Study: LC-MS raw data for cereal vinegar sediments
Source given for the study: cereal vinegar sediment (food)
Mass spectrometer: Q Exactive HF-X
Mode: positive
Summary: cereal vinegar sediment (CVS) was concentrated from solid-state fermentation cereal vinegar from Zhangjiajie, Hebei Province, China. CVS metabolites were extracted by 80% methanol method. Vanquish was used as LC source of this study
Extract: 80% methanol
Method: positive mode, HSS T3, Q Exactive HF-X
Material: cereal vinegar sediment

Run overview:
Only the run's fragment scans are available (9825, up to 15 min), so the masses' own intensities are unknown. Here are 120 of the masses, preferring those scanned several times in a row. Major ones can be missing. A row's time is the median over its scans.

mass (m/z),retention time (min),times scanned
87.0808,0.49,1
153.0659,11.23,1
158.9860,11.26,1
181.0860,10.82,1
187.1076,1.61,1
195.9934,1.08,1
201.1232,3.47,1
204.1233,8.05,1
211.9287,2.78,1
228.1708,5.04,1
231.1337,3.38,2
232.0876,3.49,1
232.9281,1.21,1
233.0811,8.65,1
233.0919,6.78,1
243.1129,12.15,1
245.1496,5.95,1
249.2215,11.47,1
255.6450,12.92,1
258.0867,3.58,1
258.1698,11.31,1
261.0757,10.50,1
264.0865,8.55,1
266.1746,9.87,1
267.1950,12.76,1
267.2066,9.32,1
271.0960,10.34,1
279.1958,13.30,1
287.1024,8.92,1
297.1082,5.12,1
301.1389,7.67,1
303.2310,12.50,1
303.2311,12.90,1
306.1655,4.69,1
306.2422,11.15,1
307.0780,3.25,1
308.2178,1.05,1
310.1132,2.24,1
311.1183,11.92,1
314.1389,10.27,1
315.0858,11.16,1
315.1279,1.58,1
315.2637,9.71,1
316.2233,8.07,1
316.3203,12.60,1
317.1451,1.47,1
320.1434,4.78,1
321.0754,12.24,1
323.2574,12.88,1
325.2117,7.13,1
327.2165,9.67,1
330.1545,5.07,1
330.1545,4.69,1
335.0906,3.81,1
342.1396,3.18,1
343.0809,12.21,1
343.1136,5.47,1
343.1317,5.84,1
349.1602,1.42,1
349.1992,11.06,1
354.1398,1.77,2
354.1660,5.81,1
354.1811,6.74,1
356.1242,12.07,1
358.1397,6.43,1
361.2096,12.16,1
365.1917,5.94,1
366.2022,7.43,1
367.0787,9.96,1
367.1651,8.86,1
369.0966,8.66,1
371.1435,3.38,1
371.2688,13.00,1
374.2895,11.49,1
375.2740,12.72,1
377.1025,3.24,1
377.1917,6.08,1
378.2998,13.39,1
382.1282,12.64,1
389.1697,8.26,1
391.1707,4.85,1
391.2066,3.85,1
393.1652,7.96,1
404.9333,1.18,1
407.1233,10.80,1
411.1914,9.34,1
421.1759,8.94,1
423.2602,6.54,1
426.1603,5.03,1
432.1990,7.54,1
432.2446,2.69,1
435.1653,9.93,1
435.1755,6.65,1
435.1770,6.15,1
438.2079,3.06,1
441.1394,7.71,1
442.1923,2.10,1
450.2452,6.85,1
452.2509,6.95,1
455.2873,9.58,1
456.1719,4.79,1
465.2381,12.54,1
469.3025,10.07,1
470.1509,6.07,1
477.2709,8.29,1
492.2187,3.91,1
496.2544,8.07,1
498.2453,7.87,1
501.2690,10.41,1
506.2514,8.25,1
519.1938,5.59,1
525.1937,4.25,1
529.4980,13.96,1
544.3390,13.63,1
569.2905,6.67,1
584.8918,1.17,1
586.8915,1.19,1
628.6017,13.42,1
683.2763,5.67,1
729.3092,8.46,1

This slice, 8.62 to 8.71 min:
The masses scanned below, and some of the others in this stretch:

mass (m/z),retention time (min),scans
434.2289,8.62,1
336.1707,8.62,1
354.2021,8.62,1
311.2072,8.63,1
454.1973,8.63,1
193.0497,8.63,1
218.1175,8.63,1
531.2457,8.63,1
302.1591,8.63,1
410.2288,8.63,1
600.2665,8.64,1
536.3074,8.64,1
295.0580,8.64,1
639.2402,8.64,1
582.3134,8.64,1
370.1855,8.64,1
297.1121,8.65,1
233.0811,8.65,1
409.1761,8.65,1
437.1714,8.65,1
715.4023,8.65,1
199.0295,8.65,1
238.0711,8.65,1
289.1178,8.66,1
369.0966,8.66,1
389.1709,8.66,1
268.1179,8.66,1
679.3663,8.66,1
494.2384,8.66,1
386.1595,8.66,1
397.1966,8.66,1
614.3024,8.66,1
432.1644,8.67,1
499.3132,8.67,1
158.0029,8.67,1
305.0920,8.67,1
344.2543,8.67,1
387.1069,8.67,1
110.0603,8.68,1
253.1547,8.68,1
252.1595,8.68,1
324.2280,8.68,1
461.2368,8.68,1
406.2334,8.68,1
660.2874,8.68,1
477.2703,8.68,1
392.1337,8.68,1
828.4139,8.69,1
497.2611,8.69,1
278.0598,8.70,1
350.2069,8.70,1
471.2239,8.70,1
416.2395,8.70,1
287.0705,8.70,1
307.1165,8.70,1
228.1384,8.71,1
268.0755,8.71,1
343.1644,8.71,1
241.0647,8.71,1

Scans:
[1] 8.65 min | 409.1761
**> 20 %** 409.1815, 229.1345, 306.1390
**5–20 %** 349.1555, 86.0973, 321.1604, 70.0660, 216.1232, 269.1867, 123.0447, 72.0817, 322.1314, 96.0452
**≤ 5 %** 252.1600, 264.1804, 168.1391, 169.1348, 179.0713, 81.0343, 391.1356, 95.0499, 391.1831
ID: Losses from the precursor: C2H4O2 to 349.1555. By mass alone: 169.1348 C9H17N2O+, 168.1391 C10H18NO+, 123.0447 C7H7O2+, 96.0452 C5H6NO+, 95.0499 C6H7O+, 86.0973 C5H12N+, 81.0343 C5H5O+, 72.0817 C4H10N+, 70.0660 C4H8N+. Candidate ion formulas, none certain: C19H26KN6O2+, score 0.09. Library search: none.

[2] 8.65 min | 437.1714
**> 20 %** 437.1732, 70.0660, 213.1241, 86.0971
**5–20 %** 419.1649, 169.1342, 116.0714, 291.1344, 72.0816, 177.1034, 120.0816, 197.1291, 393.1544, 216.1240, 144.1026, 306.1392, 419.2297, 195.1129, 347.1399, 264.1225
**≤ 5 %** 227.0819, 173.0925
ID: By mass alone: 173.0925 C7H13N2O3+, 169.1342 C9H17N2O+, 144.1026 C7H14NO2+, 120.0816 C8H10N+, 116.0714 C5H10NO2+, 86.0971 C5H12N+, 72.0816 C4H10N+, 70.0660 C4H8N+. No formula scored well. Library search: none.

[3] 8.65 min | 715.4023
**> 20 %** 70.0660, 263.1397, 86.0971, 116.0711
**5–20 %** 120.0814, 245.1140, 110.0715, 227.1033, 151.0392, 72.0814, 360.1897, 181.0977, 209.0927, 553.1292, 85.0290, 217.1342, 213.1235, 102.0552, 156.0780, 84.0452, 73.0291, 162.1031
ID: By mass alone: 162.1031 C9H12N3+, 120.0814 C8H10N+, 116.0711 C5H10NO2+, 110.0715 C5H8N3+, 102.0552 C4H8NO2+, 86.0971 C5H12N+, 85.0290 C4H5O2+, 84.0452 C4H6NO+, 73.0291 C3H5O2+, 72.0814 C4H10N+, 70.0660 C4H8N+. No formula scored well. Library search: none.

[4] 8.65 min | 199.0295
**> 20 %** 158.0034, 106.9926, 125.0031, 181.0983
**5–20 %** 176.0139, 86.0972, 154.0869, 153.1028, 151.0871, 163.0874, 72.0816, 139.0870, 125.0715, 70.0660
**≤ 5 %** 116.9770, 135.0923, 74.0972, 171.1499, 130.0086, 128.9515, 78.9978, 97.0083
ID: No formula scored well. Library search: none.

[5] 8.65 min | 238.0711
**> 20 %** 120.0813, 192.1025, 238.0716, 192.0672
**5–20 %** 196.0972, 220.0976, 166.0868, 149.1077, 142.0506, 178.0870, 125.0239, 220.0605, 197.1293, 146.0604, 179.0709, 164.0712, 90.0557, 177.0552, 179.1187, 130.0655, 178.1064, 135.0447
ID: C11H12NO5+; most likely C11H11NO5 as [M+H]+. No structure assigned.
Annotated peaks: 90.0557: C3H8NO2+; 120.0813: C8H10N+; 125.0239: C6H5O3+; 130.0655: C9H8N+; 135.0447: C8H7O2+; 142.0506: C6H8NO3+ loss of C5H4O2; 146.0604: C9H8NO+ loss of C2H4O4; 164.0712: C9H10NO2+ loss of C2H2O3; 166.0868: C9H12NO2+ loss of C2O3; 177.0552: C10H9O3+ loss of CH3NO2; 179.0709: C10H11O3+ loss of CHNO2; 192.0672: C10H10NO3+ loss of CH2O2; 220.0605: C11H10NO4+ loss of H2O; 238.0716: C11H12NO5+ precursor
Ranked candidates for C11H11NO5 [M+H]+: N-(carboxycarbonyl)-phenylalanine, O=C(O)C(=O)NC(Cc1ccccc1)C(=O)O, p=14%; not listed, p=86%

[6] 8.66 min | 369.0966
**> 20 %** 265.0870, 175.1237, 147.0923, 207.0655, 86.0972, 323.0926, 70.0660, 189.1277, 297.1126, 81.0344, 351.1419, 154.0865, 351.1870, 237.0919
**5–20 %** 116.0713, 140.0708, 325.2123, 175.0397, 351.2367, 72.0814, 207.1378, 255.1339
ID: Losses from the precursor: CH2O2 to 323.0926. By mass alone: 147.0923 C9H11N2+, 116.0713 C5H10NO2+, 86.0972 C5H12N+, 81.0344 C5H5O+, 72.0814 C4H10N+, 70.0660 C4H8N+. Candidate ion formulas, none certain: C12H21N2O9S+, score 0.29. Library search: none.

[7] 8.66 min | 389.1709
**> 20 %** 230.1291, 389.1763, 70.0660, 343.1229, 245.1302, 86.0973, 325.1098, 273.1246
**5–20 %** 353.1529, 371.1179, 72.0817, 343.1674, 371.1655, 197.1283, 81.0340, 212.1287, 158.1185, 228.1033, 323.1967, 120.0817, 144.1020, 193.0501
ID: Losses from the precursor: CH2O2 to 343.1674. By mass alone: 158.1185 C8H16NO2+, 120.0817 C8H10N+, 86.0973 C5H12N+, 81.0340 C5H5O+, 72.0817 C4H10N+, 70.0660 C4H8N+. No formula scored well. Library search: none.

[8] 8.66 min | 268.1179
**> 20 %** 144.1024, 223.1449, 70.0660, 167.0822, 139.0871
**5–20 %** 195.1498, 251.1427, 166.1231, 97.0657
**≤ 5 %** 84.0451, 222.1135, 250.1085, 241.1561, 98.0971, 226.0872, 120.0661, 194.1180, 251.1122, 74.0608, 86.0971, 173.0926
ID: Ion formula probably C13H18NO5+.
Annotated peaks: 70.0660: C4H8N+; 84.0451: C4H6NO+; 97.0657: C6H9O+; 144.1024: C7H14NO2+; 166.1231: C10H16NO+; 222.1135: C12H16NO3+ loss of CH2O2

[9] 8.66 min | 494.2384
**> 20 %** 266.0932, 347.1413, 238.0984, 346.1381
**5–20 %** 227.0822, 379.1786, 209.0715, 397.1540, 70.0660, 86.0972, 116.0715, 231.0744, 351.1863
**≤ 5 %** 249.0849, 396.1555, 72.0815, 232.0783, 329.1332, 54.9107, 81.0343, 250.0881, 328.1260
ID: By mass alone: 116.0715 C5H10NO2+, 86.0972 C5H12N+, 70.0660 C4H8N+. No formula scored well. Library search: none.

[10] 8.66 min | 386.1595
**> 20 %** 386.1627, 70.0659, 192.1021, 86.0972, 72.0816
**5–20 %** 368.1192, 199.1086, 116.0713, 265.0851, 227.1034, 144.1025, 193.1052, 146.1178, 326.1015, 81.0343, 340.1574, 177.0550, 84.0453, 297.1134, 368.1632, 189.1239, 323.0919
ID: Ion formula probably C21H24NO6+.
Annotated peaks: 70.0659: C4H8N+; 72.0816: C4H10N+; 81.0343: C5H5O+; 84.0453: C4H6NO+; 86.0972: C5H12N+; 116.0713: C5H10NO2+; 144.1025: C7H14NO2+; 146.1178: C7H16NO2+; 177.0550: C10H9O3+; 192.1021: C11H14NO2+; 297.1134: C18H17O4+ loss of C3H7NO2; 323.0919: C19H15O5+; 386.1627: C21H24NO6+ precursor

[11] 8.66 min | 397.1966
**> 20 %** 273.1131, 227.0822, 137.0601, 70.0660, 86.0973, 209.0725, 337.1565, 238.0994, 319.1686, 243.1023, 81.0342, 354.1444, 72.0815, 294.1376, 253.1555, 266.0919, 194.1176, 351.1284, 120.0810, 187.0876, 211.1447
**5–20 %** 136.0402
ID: Losses from the precursor: C8H13NO5 to 194.1176. By mass alone: 120.0810 C8H10N+, 86.0973 C5H12N+, 81.0342 C5H5O+, 72.0815 C4H10N+, 70.0660 C4H8N+. Candidate ion formulas, none certain: C19H29N2O7+, score 0.17. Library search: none.

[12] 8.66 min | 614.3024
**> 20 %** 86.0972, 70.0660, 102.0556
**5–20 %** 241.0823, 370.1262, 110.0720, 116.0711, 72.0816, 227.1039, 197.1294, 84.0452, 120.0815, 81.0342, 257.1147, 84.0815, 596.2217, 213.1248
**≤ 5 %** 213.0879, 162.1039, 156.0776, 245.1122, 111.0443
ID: By mass alone: 120.0815 C8H10N+, 116.0711 C5H10NO2+, 110.0720 C5H8N3+, 102.0556 C4H8NO2+, 86.0972 C5H12N+, 84.0815 C5H10N+, 84.0452 C4H6NO+, 81.0342 C5H5O+, 72.0816 C4H10N+, 70.0660 C4H8N+. No formula scored well. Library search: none.

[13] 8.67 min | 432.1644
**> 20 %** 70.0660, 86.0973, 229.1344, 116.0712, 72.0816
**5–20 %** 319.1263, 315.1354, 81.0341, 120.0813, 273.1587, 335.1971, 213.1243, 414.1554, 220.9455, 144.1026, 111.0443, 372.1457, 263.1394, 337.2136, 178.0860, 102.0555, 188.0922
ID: Losses from the precursor: H2O to 414.1554. By mass alone: 144.1026 C7H14NO2+, 120.0813 C8H10N+, 116.0712 C5H10NO2+, 111.0443 C6H7O2+, 102.0555 C4H8NO2+, 86.0973 C5H12N+, 81.0341 C5H5O+, 72.0816 C4H10N+, 70.0660 C4H8N+. No formula scored well. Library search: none.

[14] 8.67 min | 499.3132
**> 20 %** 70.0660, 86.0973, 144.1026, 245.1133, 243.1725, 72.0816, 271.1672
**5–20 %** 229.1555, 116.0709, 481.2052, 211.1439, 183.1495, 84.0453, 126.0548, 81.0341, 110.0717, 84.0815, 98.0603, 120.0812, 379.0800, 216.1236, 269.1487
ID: Ion formula probably C24H43N4O7+.
Annotated peaks: 70.0660: C4H8N+; 72.0816: C4H10N+; 81.0341: C5H5O+; 84.0453: C4H6NO+; 84.0815: C5H10N+; 86.0973: C5H12N+; 98.0603: C5H8NO+; 110.0717: C5H8N3+; 116.0709: C5H10NO2+; 120.0812: C8H10N+; 126.0548: C6H8NO2+; 144.1026: C7H14NO2+; 183.1495: C10H19N2O+; 216.1236: C10H18NO4+; 229.1555: C11H21N2O3+; 271.1672: C13H23N2O4+

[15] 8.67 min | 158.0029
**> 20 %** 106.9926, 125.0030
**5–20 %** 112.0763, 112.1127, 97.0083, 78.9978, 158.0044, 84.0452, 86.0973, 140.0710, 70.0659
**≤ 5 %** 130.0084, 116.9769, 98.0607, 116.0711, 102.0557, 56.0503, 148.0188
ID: No formula scored well. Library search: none.

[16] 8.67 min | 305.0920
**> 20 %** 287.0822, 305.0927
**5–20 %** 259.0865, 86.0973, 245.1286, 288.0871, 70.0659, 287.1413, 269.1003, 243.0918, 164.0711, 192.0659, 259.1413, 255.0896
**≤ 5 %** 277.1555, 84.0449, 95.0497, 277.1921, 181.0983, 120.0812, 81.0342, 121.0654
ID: C18H13N2O3+; most likely C18H12N2O3 as [M+H]+. No structure assigned.
Annotated peaks: 84.0449: C4H6NO+; 95.0497: C6H7O+; 243.0918: C17H11N2+ loss of CH2O3; 287.0822: C18H11N2O2+ loss of H2O; 305.0927: C18H13N2O3+ precursor

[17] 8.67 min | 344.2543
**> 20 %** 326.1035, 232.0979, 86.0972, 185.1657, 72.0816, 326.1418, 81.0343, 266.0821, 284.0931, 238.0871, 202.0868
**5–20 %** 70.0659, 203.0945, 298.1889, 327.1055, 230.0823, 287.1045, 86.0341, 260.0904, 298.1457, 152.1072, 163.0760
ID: C17H34N3O4+; most likely C17H33N3O4 as [M+H]+. No structure assigned.

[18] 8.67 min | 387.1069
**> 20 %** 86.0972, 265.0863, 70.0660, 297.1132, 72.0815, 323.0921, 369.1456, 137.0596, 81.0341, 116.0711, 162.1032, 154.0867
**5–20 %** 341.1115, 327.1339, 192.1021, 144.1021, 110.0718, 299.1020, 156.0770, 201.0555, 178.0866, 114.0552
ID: Losses from the precursor: CH2O2 + H2O to 323.0921. By mass alone: 162.1032 C9H12N3+, 156.0770 C6H10N3O2+, 154.0867 C8H12NO2+, 116.0711 C5H10NO2+, 114.0552 C5H8NO2+, 110.0718 C5H8N3+, 86.0972 C5H12N+, 81.0341 C5H5O+, 72.0815 C4H10N+, 70.0660 C4H8N+. No formula scored well. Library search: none.

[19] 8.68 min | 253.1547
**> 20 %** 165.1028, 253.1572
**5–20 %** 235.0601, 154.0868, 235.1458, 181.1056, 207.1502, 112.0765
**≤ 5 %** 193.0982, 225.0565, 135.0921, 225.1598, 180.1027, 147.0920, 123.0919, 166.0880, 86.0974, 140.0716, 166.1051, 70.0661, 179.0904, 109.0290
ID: Composition C13H21N2O3+; not identified further.
Annotated peaks: 112.0765: C6H10NO+; 154.0868: C8H12NO2+ loss of C5H9NO; 165.1028: C9H13N2O+ loss of C4H8O2; 193.0982: C10H13N2O2+ loss of C3H8O; 207.1502: C12H19N2O+ loss of CH2O2; 235.1458: C13H19N2O2+ loss of H2O; 253.1572: C13H21N2O3+ precursor

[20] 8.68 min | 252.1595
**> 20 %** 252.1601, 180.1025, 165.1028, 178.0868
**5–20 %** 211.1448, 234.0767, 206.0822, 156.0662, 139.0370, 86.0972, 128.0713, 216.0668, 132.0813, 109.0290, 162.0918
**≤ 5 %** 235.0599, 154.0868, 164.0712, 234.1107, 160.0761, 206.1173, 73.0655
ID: C14H22NO3+; most likely C14H21NO3 as [M+H]+. No structure assigned.
Annotated peaks: 73.0655: C4H9O+; 86.0972: C5H12N+; 109.0290: C6H5O2+; 128.0713: C6H10NO2+; 132.0813: C9H10N+; 154.0868: C8H12NO2+ loss of C6H10O; 156.0662: C7H10NO3+ loss of C7H12; 162.0918: C10H12NO+ loss of C4H10O2; 164.0712: C9H10NO2+ loss of C5H12O; 178.0868: C10H12NO2+ loss of C4H10O; 180.1025: C10H14NO2+ loss of C4H8O; 252.1601: C14H22NO3+ precursor

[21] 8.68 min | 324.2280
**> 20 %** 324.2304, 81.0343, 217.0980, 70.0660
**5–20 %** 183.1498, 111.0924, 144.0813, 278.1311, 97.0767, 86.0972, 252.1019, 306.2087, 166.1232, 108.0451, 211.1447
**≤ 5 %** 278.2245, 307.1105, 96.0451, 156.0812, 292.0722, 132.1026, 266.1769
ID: Ion formula probably C17H30N3O3+. This ion alone may not settle the call.
Annotated peaks: 70.0660: C4H8N+; 81.0343: C5H5O+; 86.0972: C5H12N+; 96.0451: C5H6NO+; 97.0767: C5H9N2+; 108.0451: C6H6NO+; 111.0924: C6H11N2+; 132.1026: C6H14NO2+; 144.0813: C10H10N+; 156.0812: C11H10N+; 166.1232: C10H16NO+; 183.1498: C10H19N2O+; 211.1447: C11H19N2O2+; 266.1769: C15H24NO3+ loss of C2H6N2; 278.2245: C16H28N3O+ loss of CH2O2; 324.2304: C17H30N3O3+ precursor

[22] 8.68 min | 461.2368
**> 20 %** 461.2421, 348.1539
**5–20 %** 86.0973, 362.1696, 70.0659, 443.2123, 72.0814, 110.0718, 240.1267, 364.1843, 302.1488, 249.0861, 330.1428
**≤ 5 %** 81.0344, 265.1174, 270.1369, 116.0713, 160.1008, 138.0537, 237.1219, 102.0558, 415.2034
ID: By mass alone: 116.0713 C5H10NO2+, 110.0718 C5H8N3+, 86.0973 C5H12N+, 81.0344 C5H5O+, 72.0814 C4H10N+, 70.0659 C4H8N+. No formula scored well. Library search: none.

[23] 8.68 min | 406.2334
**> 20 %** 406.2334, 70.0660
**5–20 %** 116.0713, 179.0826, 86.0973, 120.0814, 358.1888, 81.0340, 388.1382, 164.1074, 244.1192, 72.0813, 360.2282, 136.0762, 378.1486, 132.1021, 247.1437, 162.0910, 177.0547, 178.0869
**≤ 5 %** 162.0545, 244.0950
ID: C21H32N3O5+; most likely C21H31N3O5 as [M+H]+. No structure assigned.
Annotated peaks: 70.0660: C4H8N+; 72.0813: C4H10N+; 81.0340: C5H5O+; 86.0973: C5H12N+; 116.0713: C5H10NO2+; 120.0814: C8H10N+; 132.1021: C6H14NO2+; 136.0762: C8H10NO+; 164.1074: C10H14NO+; 177.0547: C10H9O3+; 178.0869: C10H12NO2+; 179.0826: C9H11N2O2+; 244.1192: C11H18NO5+; 406.2334: C21H32N3O5+ precursor

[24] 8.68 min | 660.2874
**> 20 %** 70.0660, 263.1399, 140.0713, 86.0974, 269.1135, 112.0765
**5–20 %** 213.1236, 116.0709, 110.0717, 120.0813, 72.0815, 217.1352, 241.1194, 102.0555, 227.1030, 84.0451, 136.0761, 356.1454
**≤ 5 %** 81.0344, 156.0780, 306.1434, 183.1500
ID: By mass alone: 140.0713 C7H10NO2+, 136.0761 C8H10NO+, 120.0813 C8H10N+, 116.0709 C5H10NO2+, 112.0765 C6H10NO+, 110.0717 C5H8N3+, 102.0555 C4H8NO2+, 86.0974 C5H12N+, 84.0451 C4H6NO+, 72.0815 C4H10N+, 70.0660 C4H8N+. No formula scored well. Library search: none.

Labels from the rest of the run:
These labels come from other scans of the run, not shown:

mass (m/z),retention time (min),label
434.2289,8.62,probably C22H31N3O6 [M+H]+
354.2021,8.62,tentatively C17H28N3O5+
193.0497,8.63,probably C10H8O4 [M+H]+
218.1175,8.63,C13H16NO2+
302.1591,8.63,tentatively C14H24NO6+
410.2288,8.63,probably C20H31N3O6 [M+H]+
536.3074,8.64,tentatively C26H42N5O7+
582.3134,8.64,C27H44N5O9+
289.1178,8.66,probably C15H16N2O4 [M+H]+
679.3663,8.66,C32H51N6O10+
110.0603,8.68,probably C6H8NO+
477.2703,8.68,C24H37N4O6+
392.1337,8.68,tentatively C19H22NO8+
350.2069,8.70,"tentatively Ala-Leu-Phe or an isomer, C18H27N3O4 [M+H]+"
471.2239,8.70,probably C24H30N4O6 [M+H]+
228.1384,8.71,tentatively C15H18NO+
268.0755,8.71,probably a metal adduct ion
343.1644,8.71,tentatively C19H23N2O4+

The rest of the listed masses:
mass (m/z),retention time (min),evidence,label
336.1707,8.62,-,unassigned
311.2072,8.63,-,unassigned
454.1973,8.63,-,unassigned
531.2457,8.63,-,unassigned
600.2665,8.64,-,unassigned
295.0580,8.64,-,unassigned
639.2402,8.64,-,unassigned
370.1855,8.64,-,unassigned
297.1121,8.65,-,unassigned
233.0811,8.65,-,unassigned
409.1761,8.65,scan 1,unassigned
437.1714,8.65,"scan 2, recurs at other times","unassigned (perhaps background, or a peak's tail)"
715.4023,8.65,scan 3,unassigned
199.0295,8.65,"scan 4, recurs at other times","unassigned (perhaps background, or a peak's tail)"
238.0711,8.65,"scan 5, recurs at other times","probably C11H11NO5 [M+H]+ (perhaps background, or a peak's tail)"
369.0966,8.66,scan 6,unassigned
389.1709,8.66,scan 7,unassigned
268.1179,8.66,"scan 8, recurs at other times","tentatively C13H18NO5+ (perhaps background, or a peak's tail)"
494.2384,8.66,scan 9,unassigned
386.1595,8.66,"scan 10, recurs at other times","tentatively C21H24NO6+ (perhaps background, or a peak's tail)"
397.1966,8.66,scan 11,unassigned
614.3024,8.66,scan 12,unassigned
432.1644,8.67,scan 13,unassigned
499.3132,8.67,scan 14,tentatively C24H43N4O7+
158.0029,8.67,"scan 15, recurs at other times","unassigned (perhaps background, or a peak's tail)"
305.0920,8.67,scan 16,probably C18H12N2O3 [M+H]+
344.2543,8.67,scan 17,probably C17H33N3O4 [M+H]+
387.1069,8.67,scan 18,unassigned
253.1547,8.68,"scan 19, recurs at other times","C13H21N2O3+ (perhaps background, or a peak's tail)"
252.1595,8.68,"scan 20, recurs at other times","probably C14H21NO3 [M+H]+ (perhaps background, or a peak's tail)"
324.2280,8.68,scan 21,tentatively C17H30N3O3+
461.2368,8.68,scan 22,unassigned
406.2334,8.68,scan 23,probably C21H31N3O5 [M+H]+
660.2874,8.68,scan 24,unassigned
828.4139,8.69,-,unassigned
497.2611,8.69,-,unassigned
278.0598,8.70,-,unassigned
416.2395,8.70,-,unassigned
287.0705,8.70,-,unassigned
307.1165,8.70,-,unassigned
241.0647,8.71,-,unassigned